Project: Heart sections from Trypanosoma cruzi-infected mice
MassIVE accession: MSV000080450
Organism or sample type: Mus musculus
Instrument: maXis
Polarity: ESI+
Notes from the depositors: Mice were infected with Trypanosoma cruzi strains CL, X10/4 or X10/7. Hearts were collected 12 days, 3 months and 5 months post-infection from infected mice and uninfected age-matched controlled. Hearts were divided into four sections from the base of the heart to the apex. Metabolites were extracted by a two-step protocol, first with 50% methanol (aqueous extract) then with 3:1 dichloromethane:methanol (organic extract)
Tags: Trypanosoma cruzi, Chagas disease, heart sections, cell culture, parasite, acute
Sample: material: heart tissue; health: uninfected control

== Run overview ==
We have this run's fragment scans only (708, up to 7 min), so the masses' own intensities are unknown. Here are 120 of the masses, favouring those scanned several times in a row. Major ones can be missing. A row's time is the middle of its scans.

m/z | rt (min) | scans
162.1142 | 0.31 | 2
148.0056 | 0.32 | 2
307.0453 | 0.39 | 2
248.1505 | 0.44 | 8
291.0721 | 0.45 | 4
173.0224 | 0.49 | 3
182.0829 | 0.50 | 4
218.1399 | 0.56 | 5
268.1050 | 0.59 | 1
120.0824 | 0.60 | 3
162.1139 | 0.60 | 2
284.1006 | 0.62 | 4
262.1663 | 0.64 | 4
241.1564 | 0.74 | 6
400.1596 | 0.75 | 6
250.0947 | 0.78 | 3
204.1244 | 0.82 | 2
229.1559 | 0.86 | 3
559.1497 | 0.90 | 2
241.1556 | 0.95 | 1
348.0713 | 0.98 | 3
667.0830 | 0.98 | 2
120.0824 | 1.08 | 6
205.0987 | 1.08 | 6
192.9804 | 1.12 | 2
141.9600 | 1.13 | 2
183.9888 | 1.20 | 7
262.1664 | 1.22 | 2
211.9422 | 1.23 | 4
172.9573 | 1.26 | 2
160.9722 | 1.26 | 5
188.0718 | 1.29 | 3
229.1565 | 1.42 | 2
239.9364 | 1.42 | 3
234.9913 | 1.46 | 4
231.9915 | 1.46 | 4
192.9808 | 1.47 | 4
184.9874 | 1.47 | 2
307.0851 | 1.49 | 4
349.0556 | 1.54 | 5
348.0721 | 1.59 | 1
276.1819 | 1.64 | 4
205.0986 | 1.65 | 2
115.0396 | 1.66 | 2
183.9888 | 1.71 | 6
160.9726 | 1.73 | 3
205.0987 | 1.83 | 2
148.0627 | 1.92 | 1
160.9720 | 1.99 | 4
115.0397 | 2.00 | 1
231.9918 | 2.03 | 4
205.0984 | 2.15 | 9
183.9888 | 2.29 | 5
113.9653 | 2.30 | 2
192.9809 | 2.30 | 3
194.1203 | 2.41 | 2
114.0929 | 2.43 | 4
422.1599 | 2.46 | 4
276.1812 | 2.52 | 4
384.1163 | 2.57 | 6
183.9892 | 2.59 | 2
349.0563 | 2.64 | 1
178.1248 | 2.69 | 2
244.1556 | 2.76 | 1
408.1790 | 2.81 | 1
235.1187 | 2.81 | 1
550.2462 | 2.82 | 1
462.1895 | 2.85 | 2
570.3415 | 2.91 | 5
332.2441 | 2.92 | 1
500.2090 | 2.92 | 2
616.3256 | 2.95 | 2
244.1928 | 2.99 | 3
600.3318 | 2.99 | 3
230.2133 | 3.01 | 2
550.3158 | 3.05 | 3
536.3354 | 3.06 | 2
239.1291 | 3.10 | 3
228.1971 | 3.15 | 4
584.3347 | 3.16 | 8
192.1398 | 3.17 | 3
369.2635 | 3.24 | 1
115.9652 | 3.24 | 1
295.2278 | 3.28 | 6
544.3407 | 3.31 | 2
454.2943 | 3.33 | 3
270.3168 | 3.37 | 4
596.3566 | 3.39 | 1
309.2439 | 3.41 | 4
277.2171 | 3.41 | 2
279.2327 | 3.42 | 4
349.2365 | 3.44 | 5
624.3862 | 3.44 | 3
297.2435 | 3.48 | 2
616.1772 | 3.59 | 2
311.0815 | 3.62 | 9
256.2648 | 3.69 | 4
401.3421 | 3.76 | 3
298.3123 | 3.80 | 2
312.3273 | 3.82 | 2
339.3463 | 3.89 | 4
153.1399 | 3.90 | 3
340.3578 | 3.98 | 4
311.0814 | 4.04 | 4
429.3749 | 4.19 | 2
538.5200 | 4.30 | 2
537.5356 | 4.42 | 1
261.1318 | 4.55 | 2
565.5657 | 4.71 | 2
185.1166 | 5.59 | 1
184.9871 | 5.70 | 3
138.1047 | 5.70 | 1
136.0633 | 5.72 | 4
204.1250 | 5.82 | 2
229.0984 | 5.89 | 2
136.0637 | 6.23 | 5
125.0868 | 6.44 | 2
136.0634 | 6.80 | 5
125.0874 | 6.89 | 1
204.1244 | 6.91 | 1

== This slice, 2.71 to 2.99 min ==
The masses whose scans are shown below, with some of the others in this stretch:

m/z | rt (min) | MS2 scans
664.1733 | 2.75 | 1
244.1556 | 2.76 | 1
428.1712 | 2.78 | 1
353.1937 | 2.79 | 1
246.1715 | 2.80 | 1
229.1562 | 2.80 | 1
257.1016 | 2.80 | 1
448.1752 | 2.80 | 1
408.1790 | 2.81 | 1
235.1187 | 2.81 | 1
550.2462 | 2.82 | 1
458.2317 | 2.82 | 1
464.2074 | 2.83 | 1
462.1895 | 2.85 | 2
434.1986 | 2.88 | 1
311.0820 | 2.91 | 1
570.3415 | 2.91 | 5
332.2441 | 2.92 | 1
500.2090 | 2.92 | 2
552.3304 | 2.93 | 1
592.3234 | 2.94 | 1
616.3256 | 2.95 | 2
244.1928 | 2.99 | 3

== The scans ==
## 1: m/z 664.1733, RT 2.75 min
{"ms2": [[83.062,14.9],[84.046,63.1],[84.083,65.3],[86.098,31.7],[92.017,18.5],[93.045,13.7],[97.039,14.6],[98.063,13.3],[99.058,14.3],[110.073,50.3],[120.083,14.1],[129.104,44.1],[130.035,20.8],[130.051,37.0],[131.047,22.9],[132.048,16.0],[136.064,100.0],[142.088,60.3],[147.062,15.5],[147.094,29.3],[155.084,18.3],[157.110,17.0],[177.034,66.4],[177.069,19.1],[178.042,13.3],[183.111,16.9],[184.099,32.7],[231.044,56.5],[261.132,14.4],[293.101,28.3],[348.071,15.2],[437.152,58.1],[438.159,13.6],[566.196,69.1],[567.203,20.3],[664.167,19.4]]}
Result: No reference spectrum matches. No confident formula. Mass differences fit H3PO4 to 566.196. By mass alone: 142.088 C7H12NO2+, 84.046 C4H6NO+. Often a marker: 84.046 (glutamate or glutamine fragment); isomers are possible.

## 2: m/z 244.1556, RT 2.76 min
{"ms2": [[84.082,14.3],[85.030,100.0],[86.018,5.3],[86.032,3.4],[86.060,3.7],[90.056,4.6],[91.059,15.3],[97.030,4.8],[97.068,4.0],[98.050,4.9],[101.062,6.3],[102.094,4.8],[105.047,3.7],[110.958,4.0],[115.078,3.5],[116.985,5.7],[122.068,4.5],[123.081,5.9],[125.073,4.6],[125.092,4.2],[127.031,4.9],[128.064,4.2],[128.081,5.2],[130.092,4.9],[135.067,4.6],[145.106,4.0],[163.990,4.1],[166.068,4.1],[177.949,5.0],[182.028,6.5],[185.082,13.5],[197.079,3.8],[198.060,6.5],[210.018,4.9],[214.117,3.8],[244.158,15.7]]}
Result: Tentative composition C12H22NO4+. Confidence 0.86.
Annotated peaks: 84.082: C5H10N+; 85.030: C4H5O2+; 90.056: C3H8NO2+; 97.030: C5H5O2+; 123.081: C8H11O+; 135.067: C5H11O4+; 185.082: C9H13O4+ (C3H9N lost)

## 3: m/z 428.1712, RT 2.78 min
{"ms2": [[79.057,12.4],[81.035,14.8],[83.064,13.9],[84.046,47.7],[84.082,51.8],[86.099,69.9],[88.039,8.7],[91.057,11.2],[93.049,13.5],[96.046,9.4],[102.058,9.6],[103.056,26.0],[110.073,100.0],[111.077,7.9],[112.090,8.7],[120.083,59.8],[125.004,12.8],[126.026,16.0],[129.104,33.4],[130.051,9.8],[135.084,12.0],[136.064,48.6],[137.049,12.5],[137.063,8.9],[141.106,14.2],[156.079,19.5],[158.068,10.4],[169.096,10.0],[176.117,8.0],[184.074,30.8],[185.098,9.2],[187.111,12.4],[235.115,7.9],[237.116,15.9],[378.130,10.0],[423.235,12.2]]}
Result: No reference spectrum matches. No confident formula. By mass alone: 129.104 C6H13N2O+, 88.039 C3H6NO2+, 84.082 C5H10N+, 81.035 C5H5O+. Often a marker: 84.082 (lysine or pipecolate immonium); isomers are possible.

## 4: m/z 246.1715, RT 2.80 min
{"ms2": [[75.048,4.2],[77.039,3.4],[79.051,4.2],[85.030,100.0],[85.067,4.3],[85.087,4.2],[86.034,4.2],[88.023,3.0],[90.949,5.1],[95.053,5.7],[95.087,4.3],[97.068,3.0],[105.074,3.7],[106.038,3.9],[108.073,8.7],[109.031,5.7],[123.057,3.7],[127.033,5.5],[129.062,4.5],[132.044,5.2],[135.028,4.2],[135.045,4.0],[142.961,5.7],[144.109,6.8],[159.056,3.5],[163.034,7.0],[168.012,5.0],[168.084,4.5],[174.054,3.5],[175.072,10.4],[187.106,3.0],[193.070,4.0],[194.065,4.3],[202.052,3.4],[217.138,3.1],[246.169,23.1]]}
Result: Tentative composition C12H24NO4+. Much of the strong signal is not assigned to this ion.

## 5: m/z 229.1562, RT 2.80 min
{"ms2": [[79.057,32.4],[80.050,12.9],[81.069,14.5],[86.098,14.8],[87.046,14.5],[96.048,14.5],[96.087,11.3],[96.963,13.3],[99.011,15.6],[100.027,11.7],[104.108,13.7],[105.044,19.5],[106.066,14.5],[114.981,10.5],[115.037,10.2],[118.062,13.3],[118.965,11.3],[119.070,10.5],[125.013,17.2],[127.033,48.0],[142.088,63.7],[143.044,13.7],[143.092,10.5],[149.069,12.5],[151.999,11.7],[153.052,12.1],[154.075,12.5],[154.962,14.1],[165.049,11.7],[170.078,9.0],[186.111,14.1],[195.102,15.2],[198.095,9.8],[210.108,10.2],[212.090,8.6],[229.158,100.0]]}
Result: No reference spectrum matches. No confident formula. By mass alone: 142.088 C7H12NO2+, 119.070 C5H11O3+, 104.108 C5H14NO+, 86.098 C5H12N+, 80.050 C5H6N+. Often a marker: 104.108 (choline), 86.098 (leucine or isoleucine immonium); isomers are possible.

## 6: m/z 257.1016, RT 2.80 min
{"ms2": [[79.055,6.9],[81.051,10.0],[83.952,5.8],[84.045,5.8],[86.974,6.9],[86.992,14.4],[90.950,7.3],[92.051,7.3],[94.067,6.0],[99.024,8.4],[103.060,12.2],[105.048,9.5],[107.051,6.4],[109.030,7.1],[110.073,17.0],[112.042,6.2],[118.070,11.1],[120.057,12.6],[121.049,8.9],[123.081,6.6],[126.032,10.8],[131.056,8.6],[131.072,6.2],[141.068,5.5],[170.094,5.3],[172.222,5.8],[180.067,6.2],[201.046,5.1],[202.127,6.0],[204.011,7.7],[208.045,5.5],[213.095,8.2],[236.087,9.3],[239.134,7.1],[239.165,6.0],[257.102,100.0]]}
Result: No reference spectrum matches. No confident formula. By mass alone: 84.045 C4H6NO+, 79.055 C6H7+. Often a marker: 84.045 (glutamate or glutamine fragment); isomers are possible.

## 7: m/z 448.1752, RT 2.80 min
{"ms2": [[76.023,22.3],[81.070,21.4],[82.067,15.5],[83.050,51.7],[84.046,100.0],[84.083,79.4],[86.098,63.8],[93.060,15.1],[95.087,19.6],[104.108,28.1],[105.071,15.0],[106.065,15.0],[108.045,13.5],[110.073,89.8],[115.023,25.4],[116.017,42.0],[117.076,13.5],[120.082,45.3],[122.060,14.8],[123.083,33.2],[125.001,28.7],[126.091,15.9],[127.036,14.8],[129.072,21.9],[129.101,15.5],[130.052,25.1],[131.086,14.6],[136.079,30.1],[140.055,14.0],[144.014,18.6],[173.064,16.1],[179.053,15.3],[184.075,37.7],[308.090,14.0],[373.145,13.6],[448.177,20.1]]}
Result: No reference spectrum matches. No confident formula. Mass differences fit C2H5NO2 to 373.145. By mass alone: 106.065 C7H8N+, 105.071 C8H9+, 104.108 C5H14NO+, 95.087 C7H11+, 86.098 C5H12N+, 84.046 C4H6NO+, 82.067 C5H8N+, 81.070 C6H9+. Often a marker: 104.108 (choline), 84.046 (glutamate or glutamine fragment); isomers are possible.

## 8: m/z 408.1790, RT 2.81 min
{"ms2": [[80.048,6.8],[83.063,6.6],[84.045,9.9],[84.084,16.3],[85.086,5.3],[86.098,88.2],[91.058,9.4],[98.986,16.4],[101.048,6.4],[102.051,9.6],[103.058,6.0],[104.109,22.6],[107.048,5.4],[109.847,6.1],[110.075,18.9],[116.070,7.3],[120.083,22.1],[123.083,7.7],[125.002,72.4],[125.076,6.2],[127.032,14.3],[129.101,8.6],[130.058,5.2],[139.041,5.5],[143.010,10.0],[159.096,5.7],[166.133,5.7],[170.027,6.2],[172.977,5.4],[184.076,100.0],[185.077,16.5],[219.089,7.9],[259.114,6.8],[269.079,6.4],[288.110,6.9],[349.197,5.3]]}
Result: Tentative composition C17H31NO8P+. Confidence 0.70.
Annotated peaks: 80.048: C5H6N+; 84.045: C4H6NO+; 98.986: H4O4P+; 107.048: C7H7O+; 116.070: C5H10NO2+; 143.010: C2H8O5P+; 184.076: C12H10NO+; 269.079: C9H18O7P+

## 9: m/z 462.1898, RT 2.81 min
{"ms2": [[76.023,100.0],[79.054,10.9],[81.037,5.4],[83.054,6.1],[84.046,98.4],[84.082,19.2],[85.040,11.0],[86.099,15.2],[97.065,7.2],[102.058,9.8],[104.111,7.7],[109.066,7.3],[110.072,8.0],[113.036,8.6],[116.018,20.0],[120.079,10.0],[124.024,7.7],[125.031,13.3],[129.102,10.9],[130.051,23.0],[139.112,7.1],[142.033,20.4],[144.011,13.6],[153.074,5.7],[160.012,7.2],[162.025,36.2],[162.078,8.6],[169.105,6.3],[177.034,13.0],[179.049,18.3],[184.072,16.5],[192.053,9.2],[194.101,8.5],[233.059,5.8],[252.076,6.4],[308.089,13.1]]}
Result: Tentative composition C19H32N3O8S+. Confidence 0.76. Likely class: Carboxylic acids and derivatives.
Annotated peaks: 79.054: C6H7+; 84.046: C4H6NO+; 84.082: C5H10N+; 85.040: C3H5N2O+; 97.065: C6H9O+; 109.066: C7H9O+; 110.072: C5H8N3+; 113.036: C4H5N2O2+; 116.018: C4H6NOS+; 124.024: C2H6NO5+; 129.102: C6H13N2O+; 130.051: C5H8NO3+; 139.112: C9H15O+; 142.033: C6H8NOS+; 144.011: C5H6NO2S+; 153.074: C9H13S+; 169.105: C10H17S+; 252.076: C14H10N3O2+; 308.089: C10H18N3O6S+

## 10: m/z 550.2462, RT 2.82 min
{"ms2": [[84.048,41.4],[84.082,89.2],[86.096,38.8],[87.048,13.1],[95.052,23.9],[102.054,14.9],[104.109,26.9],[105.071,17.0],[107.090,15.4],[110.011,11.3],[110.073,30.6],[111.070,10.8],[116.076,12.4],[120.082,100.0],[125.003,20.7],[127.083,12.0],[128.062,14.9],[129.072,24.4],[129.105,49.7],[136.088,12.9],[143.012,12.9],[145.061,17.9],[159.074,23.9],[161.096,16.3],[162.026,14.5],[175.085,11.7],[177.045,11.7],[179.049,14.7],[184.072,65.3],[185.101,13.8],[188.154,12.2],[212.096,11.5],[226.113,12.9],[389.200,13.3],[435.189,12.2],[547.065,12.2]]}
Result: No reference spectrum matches. No confident formula. By mass alone: 104.109 C5H14NO+, 102.054 C4H8NO2+, 86.096 C5H12N+, 84.082 C5H10N+. Often a marker: 104.109 (choline), 84.082 (lysine or pipecolate immonium); isomers are possible.

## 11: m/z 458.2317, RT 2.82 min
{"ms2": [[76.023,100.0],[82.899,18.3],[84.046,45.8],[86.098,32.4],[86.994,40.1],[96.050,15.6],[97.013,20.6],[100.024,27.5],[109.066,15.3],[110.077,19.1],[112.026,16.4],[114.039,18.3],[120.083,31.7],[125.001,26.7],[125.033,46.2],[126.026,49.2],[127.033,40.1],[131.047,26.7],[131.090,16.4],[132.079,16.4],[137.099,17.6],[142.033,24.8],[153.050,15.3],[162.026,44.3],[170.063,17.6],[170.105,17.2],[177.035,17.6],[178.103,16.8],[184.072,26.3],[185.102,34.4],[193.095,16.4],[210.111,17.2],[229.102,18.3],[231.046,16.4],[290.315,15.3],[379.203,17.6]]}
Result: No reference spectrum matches. No confident formula. By mass alone: 86.098 C5H12N+, 84.046 C4H6NO+. Often a marker: 84.046 (glutamate or glutamine fragment); isomers are possible.

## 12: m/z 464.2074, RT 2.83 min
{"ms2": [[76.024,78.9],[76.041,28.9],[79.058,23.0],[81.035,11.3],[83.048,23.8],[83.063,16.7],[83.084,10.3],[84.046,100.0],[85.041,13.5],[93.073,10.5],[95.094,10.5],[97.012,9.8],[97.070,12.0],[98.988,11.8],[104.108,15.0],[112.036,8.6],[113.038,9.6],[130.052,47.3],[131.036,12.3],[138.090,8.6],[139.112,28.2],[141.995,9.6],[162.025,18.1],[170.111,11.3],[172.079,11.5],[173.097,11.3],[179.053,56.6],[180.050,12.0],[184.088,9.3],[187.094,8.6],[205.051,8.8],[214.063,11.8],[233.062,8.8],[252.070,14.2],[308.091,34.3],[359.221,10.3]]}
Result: C19H34N3O8S+; most likely C19H33N3O8S as [M+H]+. No structure assigned. Confidence 0.86.
Annotated peaks: 81.035: C5H5O+; 83.048: C5H7O+; 83.084: C6H11+; 84.046: C4H6NO+; 85.041: C3H5N2O+; 104.108: C5H14NO+; 113.038: C9H5+; 138.090: C8H12NO+; 139.112: C9H15O+; 141.995: C5H4NO2S+; 172.079: C8H14NOS+; 173.097: C12H13O+; 180.050: C5H10NO6+; 308.091: C10H18N3O6S+; 359.221: C17H31N2O6+
Possible structures for C19H33N3O8S [M+H]+ (probability): GSHNA, CCCCCC1OC(O)CC1SCC(NC(=O)CCC(N)C(=O)O)C(=O)NCC(=O)O, p=22%; 4-hydroxynonenal glutathione, CCCCCC(O)C(CC=O)SCC(NC(=O)CCC(N)C(=O)O)C(=O)NCC(=O)O, p=7%; CCCCCC(O)CC=C(O)NC(CCC(=O)NC(CS)C(=O)NCC(=O)O)C(=O)O, p=7%; CCCCCCCC(NC(CCC(=O)NC(CS)C(=O)NCC(=O)O)C(=O)O)=C(O)O, p=5%; CCCCCC1(O)CC(SCC(NC(=O)CCC(N)C(=O)O)C(=O)NCC(=O)O)CO1, p=5%; not listed, p=54%

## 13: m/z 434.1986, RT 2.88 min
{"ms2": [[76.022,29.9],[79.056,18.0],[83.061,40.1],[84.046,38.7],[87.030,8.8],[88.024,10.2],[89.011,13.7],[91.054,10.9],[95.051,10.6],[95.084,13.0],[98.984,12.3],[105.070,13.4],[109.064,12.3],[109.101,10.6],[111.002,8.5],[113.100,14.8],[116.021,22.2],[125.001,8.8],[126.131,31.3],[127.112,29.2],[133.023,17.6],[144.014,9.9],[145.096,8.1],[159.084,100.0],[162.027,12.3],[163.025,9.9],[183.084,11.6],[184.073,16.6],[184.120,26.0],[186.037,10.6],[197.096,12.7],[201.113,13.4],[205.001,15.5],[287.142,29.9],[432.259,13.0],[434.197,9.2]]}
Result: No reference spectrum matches. No confident formula. By mass alone: 145.096 C6H13N2O2+, 91.054 C7H7+, 84.046 C4H6NO+, 83.061 C4H7N2+, 79.056 C6H7+. Often a marker: 84.046 (glutamate or glutamine fragment); isomers are possible.

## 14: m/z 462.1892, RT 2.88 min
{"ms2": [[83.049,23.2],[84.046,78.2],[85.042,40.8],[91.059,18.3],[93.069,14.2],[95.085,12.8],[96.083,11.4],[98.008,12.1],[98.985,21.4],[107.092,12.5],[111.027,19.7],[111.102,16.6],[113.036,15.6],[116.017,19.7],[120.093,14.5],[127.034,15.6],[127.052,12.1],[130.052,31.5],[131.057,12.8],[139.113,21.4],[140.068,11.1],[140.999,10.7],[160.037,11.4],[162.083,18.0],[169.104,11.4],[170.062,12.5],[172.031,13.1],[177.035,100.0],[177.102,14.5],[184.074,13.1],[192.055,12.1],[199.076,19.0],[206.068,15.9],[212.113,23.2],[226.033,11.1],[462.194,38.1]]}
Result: Tentative composition C19H32N3O8S+. A better scan would help confirm this. Confidence 0.75.
Annotated peaks: 83.049: C5H7O+; 91.059: C4H11S+; 93.069: C7H9+; 95.085: C7H11+; 98.008: C4H4NS+; 111.027: C6H7S+; 113.036: C4H5N2O2+; 116.017: C4H6NOS+; 139.113: C9H15O+; 169.104: C10H17S+; 170.062: C11H8NO+; 177.102: C10H13N2O+; 212.113: C7H18NO6+; 462.194: C19H32N3O8S+ precursor

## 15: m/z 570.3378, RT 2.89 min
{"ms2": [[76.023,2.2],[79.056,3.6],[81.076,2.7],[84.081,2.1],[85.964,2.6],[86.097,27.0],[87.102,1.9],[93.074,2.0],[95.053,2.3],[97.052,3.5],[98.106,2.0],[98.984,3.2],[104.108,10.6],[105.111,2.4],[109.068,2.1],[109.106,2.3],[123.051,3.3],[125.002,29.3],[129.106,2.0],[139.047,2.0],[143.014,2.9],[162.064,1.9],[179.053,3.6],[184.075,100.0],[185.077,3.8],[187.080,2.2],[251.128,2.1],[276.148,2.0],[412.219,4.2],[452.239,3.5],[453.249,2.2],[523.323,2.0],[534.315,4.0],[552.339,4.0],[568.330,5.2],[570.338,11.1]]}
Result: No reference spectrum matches. No confident formula. By mass alone: 104.108 C5H14NO+, 86.097 C5H12N+.

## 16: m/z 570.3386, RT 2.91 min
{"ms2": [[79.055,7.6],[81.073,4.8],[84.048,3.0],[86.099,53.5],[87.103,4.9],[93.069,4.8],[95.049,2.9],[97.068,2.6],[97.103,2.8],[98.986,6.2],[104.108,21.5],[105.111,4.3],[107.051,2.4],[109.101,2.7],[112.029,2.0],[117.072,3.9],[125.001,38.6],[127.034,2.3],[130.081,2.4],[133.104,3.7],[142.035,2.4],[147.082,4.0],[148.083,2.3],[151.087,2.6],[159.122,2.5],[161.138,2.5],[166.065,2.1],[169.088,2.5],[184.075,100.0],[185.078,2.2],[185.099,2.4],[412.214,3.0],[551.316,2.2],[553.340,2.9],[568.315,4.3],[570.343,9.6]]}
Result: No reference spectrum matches. No confident formula. By mass alone: 104.108 C5H14NO+, 79.055 C6H7+. Often a marker: 104.108 (choline); isomers are possible.

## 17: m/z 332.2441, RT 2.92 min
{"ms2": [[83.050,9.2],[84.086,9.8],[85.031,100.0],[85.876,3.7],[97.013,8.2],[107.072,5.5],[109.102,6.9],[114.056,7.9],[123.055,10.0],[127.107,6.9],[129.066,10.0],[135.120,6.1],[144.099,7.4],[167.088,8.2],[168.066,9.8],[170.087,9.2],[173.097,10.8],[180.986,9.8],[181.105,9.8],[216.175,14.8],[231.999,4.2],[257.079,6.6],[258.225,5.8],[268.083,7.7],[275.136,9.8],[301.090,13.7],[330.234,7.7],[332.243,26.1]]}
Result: Tentative composition C17H34NO5+. A better scan would help confirm this. Much of the strong signal is not assigned to this ion.

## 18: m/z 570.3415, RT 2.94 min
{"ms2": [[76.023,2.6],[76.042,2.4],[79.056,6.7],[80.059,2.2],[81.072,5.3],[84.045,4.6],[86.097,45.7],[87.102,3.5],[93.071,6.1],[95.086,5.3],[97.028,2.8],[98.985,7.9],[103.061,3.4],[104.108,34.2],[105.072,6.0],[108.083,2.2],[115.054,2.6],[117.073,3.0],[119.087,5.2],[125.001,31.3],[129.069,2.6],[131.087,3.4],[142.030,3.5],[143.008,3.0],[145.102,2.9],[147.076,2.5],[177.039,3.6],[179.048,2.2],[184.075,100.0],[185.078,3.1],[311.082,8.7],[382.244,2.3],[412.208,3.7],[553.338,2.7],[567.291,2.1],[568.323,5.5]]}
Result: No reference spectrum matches. Ranked ion formulas (unconfirmed): C31H49NNaO7+, score 0.10. By mass alone: 104.108 C5H14NO+, 95.086 C7H11+, 93.071 C7H9+, 86.097 C5H12N+, 79.056 C6H7+. Often a marker: 104.108 (choline); isomers are possible.

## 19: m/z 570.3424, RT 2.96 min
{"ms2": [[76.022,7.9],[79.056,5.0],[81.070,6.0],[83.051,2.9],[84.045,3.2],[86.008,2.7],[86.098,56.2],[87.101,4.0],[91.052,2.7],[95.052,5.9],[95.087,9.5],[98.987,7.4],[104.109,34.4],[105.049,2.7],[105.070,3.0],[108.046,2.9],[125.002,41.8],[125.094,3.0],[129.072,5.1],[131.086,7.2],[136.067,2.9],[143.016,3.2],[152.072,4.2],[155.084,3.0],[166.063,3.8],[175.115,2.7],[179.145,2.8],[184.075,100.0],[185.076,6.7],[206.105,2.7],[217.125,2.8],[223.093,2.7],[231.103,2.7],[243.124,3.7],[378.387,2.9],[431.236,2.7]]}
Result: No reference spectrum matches. No confident formula. By mass alone: 131.086 C10H11+, 95.087 C7H11+, 86.098 C5H12N+, 81.070 C6H9+.

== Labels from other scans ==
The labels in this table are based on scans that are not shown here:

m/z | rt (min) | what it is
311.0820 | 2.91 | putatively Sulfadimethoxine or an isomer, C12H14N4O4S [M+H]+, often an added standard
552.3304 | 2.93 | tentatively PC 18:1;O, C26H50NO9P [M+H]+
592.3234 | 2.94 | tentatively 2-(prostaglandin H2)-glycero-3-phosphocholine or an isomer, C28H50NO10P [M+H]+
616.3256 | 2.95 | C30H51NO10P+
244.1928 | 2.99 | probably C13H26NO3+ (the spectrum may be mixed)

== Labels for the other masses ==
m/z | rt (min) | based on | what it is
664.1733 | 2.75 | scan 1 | unassigned
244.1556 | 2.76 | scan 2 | tentatively C12H22NO4+
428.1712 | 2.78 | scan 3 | unassigned
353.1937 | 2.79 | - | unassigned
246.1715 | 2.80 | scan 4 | tentatively C12H24NO4+ (the spectrum may be mixed)
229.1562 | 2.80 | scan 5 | unassigned
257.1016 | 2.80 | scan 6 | unassigned
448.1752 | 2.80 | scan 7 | unassigned
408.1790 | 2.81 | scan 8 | tentatively C17H31NO8P+
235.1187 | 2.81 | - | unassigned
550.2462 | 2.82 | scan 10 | unassigned
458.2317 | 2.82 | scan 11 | unassigned
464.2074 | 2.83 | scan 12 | probably C19H33N3O8S [M+H]+
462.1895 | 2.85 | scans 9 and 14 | tentatively C19H32N3O8S+
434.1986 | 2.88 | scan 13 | unassigned
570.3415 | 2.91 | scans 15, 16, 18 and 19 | unassigned
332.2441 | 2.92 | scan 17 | tentatively C17H34NO5+ (the spectrum may be mixed)
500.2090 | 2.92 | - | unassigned